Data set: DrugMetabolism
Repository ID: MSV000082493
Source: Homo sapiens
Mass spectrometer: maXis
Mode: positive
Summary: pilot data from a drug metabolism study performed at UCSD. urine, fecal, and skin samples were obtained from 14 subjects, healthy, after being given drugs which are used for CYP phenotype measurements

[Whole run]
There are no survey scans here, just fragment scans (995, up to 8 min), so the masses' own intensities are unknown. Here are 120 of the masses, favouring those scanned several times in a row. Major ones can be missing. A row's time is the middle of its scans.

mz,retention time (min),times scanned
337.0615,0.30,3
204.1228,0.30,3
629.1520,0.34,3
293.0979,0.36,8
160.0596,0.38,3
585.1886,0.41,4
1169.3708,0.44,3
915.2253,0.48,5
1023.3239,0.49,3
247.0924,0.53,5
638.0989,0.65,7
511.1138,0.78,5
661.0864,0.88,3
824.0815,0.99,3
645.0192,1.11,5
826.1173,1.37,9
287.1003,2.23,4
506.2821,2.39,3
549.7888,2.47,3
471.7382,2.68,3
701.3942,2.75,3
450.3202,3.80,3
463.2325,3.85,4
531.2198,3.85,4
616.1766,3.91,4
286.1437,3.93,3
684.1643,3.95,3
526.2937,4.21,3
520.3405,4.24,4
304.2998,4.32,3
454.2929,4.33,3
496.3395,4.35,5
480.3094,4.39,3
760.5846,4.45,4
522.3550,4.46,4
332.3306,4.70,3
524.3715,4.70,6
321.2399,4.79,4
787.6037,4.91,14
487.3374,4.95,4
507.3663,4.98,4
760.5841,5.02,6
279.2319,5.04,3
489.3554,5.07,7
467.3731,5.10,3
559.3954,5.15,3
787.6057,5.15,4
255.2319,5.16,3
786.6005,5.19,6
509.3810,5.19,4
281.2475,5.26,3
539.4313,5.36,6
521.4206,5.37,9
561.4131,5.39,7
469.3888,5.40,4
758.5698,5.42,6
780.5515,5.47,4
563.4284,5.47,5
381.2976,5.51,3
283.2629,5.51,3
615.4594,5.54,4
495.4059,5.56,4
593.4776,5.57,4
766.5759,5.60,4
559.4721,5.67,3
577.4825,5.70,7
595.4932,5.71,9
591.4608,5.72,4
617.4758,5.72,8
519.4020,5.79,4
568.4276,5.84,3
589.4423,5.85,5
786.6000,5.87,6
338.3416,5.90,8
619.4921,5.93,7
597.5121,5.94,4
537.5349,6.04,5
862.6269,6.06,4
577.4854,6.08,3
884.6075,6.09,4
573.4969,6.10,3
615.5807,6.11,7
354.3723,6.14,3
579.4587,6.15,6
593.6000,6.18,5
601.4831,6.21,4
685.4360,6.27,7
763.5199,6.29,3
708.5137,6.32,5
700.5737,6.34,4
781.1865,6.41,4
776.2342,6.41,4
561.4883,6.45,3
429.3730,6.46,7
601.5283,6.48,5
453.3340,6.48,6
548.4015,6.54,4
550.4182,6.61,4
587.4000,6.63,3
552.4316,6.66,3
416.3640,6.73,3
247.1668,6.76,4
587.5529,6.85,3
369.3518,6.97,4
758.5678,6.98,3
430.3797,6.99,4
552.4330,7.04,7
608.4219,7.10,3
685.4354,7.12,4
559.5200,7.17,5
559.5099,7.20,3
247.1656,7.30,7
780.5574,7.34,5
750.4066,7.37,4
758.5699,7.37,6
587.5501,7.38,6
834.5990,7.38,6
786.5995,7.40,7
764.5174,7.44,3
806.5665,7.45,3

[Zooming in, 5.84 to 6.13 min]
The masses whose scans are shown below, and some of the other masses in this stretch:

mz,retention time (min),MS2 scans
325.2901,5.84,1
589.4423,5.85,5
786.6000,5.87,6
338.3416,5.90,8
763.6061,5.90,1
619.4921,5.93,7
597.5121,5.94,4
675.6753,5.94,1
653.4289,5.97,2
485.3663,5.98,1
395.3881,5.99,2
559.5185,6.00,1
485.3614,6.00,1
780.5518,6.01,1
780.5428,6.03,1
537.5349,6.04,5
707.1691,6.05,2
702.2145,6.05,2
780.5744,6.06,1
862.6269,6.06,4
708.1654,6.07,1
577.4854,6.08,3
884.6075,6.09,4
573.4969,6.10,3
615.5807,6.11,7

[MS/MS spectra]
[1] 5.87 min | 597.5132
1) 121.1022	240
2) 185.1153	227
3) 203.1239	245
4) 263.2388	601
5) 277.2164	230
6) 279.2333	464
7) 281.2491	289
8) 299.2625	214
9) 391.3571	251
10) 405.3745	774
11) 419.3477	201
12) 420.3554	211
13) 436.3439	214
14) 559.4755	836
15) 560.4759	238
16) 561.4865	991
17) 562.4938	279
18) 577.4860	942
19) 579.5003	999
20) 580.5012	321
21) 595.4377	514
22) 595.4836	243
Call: Tentative composition C36H69O6+. This scan alone may not settle the call.

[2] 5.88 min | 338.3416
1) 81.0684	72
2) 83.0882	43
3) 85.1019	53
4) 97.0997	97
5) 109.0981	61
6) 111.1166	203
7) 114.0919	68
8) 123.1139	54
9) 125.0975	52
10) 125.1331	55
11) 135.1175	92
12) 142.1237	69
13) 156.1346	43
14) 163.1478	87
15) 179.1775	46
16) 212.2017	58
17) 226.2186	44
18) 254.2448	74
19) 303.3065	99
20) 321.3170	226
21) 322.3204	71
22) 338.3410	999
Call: Tentatively the lipid FA 22:1 amide (C22H43NO, [M+H]+).
Peak assignments:
338.3410 = C22H44NO+ precursor
321.3170 = C22H41O+
303.3065 = C22H39+
254.2448 = C16H32NO+
212.2017 = C13H26NO+
179.1775 = C13H23+
163.1478 = C12H19+
142.1237 = C8H16NO+
135.1175 = C10H15+
125.1331 = C9H17+
114.0919 = C6H12NO+
111.1166 = C8H15+
97.0997 = C7H13+
85.1019 = C6H13+
81.0684 = C6H9+

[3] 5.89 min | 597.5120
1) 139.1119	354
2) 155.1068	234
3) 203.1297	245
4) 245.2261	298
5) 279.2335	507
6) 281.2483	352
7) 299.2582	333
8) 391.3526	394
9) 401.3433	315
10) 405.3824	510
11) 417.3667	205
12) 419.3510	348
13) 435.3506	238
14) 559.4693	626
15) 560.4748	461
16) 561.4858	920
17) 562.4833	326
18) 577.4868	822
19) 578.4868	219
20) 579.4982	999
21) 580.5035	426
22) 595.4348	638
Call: Tentative composition C36H69O6+. This scan alone may not settle the call.
Peak assignments:
579.4982 = C36H67O5+
561.4858 = C36H65O4+
391.3526 = C26H47O2+
299.2582 = C18H35O3+
281.2483 = C18H33O2+
279.2335 = C18H31O2+
245.2261 = C18H29+
155.1068 = C9H15O2+
139.1119 = C9H15O+

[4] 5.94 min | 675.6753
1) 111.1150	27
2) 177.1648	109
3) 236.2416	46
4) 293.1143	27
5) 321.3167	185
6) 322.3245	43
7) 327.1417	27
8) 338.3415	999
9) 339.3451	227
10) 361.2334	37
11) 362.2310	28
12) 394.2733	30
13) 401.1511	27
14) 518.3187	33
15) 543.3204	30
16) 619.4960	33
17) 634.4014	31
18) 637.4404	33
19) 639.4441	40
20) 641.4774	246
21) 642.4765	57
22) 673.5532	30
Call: Appears at about the same time as scan 2, and the two masses fit one molecule, C22H43NO, as [M+H]+ there and [2M+H]+ here. The ion is then C44H87N2O2+.
Peak assignments:
338.3415 = C22H44NO+
321.3167 = C22H41O+
177.1648 = C13H21+

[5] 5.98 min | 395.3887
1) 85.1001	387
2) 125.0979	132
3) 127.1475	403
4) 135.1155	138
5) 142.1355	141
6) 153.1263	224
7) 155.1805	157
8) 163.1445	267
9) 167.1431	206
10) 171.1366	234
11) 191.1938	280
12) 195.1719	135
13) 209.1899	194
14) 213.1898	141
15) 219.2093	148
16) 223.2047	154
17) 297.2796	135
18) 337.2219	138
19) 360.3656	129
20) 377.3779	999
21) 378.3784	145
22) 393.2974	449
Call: Tentative composition C26H51O2+.
Peak assignments:
377.3779 = C26H49O+
297.2796 = C19H37O2+
223.2047 = C15H27O+
209.1899 = C14H25O+
195.1719 = C13H23O+
171.1366 = C10H19O2+
167.1431 = C11H19O+
153.1263 = C10H17O+
135.1155 = C10H15+
127.1475 = C9H19+
85.1001 = C6H13+

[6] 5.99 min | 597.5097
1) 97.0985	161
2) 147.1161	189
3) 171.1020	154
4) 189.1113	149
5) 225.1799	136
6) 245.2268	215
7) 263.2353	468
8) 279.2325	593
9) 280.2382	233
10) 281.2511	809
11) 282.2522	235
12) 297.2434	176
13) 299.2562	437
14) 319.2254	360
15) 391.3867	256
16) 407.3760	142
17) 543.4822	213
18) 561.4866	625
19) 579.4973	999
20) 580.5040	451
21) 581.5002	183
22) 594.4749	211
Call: Tentative composition C36H69O6+.
Peak assignments:
579.4973 = C36H67O5+
561.4866 = C36H65O4+
319.2254 = C20H31O3+
299.2562 = C18H35O3+
297.2434 = C18H33O3+
279.2325 = C18H31O2+
263.2353 = C18H31O+
245.2268 = C18H29+
189.1113 = C9H17O4+
171.1020 = C9H15O3+
147.1161 = C11H15+

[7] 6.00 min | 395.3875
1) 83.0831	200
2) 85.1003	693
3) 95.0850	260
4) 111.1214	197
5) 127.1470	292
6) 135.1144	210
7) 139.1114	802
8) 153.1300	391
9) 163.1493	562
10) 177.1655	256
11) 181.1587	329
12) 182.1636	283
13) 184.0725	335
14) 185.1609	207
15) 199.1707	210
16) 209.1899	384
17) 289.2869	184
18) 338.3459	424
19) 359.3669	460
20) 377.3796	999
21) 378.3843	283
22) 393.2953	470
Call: Neutral losses: 2 H2O to 359.3669. Formula candidates: C26H51O2+, score 0.84. The first would be C26H50O2 as [M+H]+. Assuming C26H51O2+: fragment formulas: 377.3796 C26H49O+, 359.3669 C26H47+, 209.1899 C14H25O+, 181.1587 C12H21O+, 139.1114 C9H15O+, 127.1470 C9H19+, 95.0850 C7H11+, 85.1003 C6H13+. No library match.

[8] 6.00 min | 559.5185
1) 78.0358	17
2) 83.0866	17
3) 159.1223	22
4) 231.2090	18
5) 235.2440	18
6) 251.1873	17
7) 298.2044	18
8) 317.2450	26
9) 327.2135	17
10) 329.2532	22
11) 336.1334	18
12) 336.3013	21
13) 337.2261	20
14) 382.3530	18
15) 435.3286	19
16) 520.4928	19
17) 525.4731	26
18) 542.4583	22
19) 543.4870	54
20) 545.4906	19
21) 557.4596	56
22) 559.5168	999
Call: Tentative composition C34H68N2NaO2+. This ion alone may not settle the call.

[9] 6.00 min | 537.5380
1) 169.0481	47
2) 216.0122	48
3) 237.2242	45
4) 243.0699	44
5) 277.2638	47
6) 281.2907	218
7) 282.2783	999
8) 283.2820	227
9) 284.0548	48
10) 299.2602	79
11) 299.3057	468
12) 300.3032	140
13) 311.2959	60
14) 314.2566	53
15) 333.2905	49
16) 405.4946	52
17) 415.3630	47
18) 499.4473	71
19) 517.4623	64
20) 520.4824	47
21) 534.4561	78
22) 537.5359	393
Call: [M+H]+ of C34H68N2O2; a weak lead is N-[2-(hexadecanoylamino)ethyl]hexadecanamide, CCCCCCCCCCCCCCCC(=O)NCCNC(=O)CCCCCCCCCCCCCCC or something close to it. Likely class: Fatty Acyls. This scan alone may not settle the call.
Peak assignments:
537.5359 = C34H69N2O2+ precursor
311.2959 = C20H39O2+
299.3057 = C18H39N2O+
282.2783 = C18H36NO+
277.2638 = C18H33N2+

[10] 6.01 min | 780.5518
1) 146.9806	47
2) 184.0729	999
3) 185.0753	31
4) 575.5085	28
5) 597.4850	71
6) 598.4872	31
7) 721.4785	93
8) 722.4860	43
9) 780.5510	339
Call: Tentative composition C42H80NNaO8P+.
Peak assignments:
780.5510 = C42H80NNaO8P+ precursor
721.4785 = C39H71NaO8P+
146.9806 = C2H5NaO4P+

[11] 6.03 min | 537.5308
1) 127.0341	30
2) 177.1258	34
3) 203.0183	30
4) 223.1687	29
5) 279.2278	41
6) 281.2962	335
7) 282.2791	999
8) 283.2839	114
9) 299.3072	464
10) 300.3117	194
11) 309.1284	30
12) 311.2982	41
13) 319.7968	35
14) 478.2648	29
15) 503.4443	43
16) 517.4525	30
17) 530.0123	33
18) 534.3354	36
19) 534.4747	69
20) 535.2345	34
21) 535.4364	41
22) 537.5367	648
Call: [M+H]+ of C34H68N2O2; a weak lead is N-[2-(hexadecanoylamino)ethyl]hexadecanamide, CCCCCCCCCCCCCCCC(=O)NCCNC(=O)CCCCCCCCCCCCCCC or something close to it. Likely class: Fatty Acyls.
Peak assignments:
537.5367 = C34H69N2O2+ precursor
299.3072 = C18H39N2O+
282.2791 = C18H36NO+
281.2962 = C18H37N2+
279.2278 = C18H31O2+

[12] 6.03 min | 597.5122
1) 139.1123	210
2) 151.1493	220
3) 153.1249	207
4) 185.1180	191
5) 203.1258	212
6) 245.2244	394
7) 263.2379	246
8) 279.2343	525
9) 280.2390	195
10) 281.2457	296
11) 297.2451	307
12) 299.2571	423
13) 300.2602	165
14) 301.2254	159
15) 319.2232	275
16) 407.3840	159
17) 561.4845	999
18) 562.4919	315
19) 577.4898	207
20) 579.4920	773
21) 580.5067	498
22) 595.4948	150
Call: Tentative composition C36H69O6+. This scan alone may not settle the call.
Peak assignments:
579.4920 = C36H67O5+
561.4845 = C36H65O4+
407.3840 = C27H51O2+
319.2232 = C20H31O3+
299.2571 = C18H35O3+
281.2457 = C18H33O2+
263.2379 = C18H31O+
245.2244 = C18H29+
203.1258 = C10H19O4+
185.1180 = C10H17O3+
139.1123 = C9H15O+

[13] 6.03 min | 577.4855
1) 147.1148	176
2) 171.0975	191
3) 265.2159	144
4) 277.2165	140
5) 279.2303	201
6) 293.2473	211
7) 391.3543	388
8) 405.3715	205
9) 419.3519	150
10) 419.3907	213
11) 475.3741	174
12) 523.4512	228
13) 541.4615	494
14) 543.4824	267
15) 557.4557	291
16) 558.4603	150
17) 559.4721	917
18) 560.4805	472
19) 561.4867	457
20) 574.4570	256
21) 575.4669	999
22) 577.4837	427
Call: Tentative composition C36H65O5+. This scan alone may not settle the call.
Peak assignments:
577.4837 = C36H65O5+ precursor
559.4721 = C36H63O4+
541.4615 = C36H61O3+
523.4512 = C36H59O2+
475.3741 = C30H51O4+
419.3907 = C28H51O2+
419.3519 = C27H47O3+
405.3715 = C27H49O2+
391.3543 = C26H47O2+
293.2473 = C19H33O2+
279.2303 = C18H31O2+
277.2165 = C18H29O2+
265.2159 = C17H29O2+
147.1148 = C11H15+

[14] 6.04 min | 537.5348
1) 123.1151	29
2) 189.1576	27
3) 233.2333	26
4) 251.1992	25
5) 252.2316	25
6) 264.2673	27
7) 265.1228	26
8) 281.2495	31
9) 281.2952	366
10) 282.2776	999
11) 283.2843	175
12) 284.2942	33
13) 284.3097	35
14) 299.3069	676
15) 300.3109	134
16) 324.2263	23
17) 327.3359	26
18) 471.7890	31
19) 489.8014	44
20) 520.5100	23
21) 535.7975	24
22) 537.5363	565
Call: [M+H]+ of C34H68N2O2; a weak lead is N-[2-(hexadecanoylamino)ethyl]hexadecanamide, CCCCCCCCCCCCCCCC(=O)NCCNC(=O)CCCCCCCCCCCCCCC or something close to it.
Peak assignments:
537.5363 = C34H69N2O2+ precursor
299.3069 = C18H39N2O+
282.2776 = C18H36NO+
281.2952 = C18H37N2+

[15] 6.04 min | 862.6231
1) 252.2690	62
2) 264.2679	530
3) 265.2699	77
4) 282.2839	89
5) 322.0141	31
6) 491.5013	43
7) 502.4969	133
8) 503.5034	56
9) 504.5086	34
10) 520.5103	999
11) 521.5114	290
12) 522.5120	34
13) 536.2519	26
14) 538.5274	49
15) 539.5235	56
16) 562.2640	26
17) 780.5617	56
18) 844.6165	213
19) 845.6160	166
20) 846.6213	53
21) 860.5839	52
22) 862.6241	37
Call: Level 3: C46H87NO13 | [M+H]+ | Hex2Cer 18:1;O2/16:0 or isomer.
Peak assignments:
862.6241 = C46H88NO13+ precursor
844.6165 = C46H86NO12+
520.5103 = C34H66NO2+
504.5086 = C34H66NO+
502.4969 = C34H64NO+
264.2679 = C18H34N+
252.2690 = C17H34N+

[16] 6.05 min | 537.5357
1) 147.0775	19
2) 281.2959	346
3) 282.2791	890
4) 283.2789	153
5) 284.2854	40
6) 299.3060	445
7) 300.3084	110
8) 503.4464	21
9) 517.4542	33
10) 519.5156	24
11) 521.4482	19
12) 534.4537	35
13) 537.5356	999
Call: [M+H]+ of C34H68N2O2; a weak lead is N-[2-(hexadecanoylamino)ethyl]hexadecanamide, CCCCCCCCCCCCCCCC(=O)NCCNC(=O)CCCCCCCCCCCCCCC or something close to it. This scan alone may not settle the call.
Peak assignments:
537.5356 = C34H69N2O2+ precursor
299.3060 = C18H39N2O+
282.2791 = C18H36NO+
281.2959 = C18H37N2+

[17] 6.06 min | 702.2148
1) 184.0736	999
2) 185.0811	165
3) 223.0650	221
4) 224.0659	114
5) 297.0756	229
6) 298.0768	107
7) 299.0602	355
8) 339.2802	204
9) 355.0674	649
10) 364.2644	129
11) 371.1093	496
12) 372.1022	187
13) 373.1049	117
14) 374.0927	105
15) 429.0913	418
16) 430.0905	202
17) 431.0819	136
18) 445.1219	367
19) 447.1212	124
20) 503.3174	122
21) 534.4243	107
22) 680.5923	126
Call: Likely siloxane background ion. This scan alone may not settle the call.

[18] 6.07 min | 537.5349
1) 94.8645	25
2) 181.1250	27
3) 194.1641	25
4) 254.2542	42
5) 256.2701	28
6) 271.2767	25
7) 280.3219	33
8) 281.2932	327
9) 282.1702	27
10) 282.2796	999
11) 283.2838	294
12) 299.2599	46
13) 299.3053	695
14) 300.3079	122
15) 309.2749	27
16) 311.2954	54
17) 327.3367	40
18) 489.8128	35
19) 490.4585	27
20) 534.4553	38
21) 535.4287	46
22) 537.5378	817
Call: [M+H]+ of C34H68N2O2; a weak lead is N-[2-(hexadecanoylamino)ethyl]hexadecanamide, CCCCCCCCCCCCCCCC(=O)NCCNC(=O)CCCCCCCCCCCCCCC or something close to it. Likely class: Fatty Acyls.
Peak assignments:
537.5378 = C34H69N2O2+ precursor
327.3367 = C20H43N2O+
311.2954 = C20H39O2+
299.3053 = C18H39N2O+
282.2796 = C18H36NO+
281.2932 = C18H37N2+

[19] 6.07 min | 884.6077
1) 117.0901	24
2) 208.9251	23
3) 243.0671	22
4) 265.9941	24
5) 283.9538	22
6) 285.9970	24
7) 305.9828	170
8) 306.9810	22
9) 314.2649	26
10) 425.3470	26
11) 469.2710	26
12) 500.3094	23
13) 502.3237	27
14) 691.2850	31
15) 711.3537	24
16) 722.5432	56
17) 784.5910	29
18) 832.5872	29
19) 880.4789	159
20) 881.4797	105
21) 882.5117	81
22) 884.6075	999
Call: Comes out with scan 15, and the two masses fit one molecule, C46H87NO13, as [M+H]+ there and [M+Na]+ here. That would make the ion C46H87NNaO13+.
Peak assignments:
884.6075 = C46H87NNaO13+ precursor
500.3094 = C22H46NO11+
314.2649 = C18H36NO3+
117.0901 = C6H13O2+

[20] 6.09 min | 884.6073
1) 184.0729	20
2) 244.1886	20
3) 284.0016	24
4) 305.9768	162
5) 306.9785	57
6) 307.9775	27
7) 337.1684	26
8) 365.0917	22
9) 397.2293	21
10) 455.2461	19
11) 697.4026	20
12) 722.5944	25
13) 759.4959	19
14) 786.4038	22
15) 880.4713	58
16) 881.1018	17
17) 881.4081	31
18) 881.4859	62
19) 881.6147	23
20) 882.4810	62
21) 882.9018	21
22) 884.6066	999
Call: Comes out with scan 15, and together they fit one molecule, C46H87NO13, as [M+H]+ there and [M+Na]+ here. That would make the ion C46H87NNaO13+.

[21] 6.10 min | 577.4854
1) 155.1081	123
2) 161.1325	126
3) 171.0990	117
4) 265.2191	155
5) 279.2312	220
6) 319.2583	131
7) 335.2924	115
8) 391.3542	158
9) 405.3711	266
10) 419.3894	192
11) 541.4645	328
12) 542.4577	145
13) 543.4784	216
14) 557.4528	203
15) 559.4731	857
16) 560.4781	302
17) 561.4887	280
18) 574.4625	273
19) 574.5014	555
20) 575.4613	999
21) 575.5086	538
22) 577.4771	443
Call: Tentative composition C36H65O5+. This scan alone may not settle the call.

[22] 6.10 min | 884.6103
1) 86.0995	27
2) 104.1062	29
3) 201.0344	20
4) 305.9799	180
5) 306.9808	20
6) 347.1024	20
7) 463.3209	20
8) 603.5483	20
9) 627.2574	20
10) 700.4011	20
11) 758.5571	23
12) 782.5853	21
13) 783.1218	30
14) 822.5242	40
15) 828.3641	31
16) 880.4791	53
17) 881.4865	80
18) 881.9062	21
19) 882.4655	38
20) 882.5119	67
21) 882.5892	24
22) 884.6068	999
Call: Elutes with scan 15, and together they fit one molecule, C46H87NO13, as [M+H]+ there and [M+Na]+ here. The ion is then C46H87NNaO13+.
Peak assignments:
884.6068 = C46H87NNaO13+ precursor
104.1062 = C5H14NO+

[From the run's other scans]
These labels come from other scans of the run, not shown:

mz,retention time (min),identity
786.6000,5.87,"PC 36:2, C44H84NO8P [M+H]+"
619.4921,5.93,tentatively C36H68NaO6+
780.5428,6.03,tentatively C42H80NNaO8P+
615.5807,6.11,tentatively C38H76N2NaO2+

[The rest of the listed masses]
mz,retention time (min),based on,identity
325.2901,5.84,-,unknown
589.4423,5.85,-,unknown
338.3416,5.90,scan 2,"tentatively FA 22:1 amide, C22H43NO [M+H]+, usually a lab contaminant"
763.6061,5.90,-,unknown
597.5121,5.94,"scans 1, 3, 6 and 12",tentatively C36H69O6+
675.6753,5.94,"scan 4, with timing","probably [2M+H]+ of the molecule that gives 338.3416 (tentatively FA 22:1 amide), usually a lab contaminant"
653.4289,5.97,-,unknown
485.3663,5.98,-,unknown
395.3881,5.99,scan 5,tentatively C26H51O2+
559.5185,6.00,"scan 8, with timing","probably [M+Na]+ of the molecule that gives 537.5349 (tentatively N-[2-(hexadecanoylamino)ethyl]hexadecanamide or an isomer), usually a lab contaminant"
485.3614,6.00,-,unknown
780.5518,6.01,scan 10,tentatively C42H80NNaO8P+
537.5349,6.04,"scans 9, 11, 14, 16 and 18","tentatively N-[2-(hexadecanoylamino)ethyl]hexadecanamide or an isomer, C34H68N2O2 [M+H]+, usually a lab contaminant"
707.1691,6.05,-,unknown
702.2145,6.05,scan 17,probably a siloxane background ion
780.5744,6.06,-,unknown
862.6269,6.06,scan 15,"tentatively Hex2Cer 18:1;O2/16:0 or an isomer, C46H87NO13 [M+H]+"
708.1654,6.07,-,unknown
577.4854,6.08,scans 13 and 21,tentatively C36H65O5+
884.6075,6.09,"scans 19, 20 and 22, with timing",probably [M+Na]+ of the molecule that gives 862.6269 (tentatively Hex2Cer 18:1;O2/16:0 or an isomer)
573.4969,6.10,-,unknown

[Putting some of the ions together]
- At 5.90 min, 2 masses probably come from one molecule, tentatively FA 22:1 amide (C22H43NO), usually a lab contaminant: 338.3416 [M+H]+ and 675.6753 [2M+H]+.
- At 6.04 min, 2 masses probably come from one molecule, tentatively N-[2-(hexadecanoylamino)ethyl]hexadecanamide or an isomer (C34H68N2O2), usually a lab contaminant: 537.5349 [M+H]+ and 559.5185 [M+Na]+.
- At 6.06 min, 2 masses probably come from one molecule, tentatively Hex2Cer 18:1;O2/16:0 or an isomer (C46H87NO13): 862.6269 [M+H]+ and 884.6075 [M+Na]+.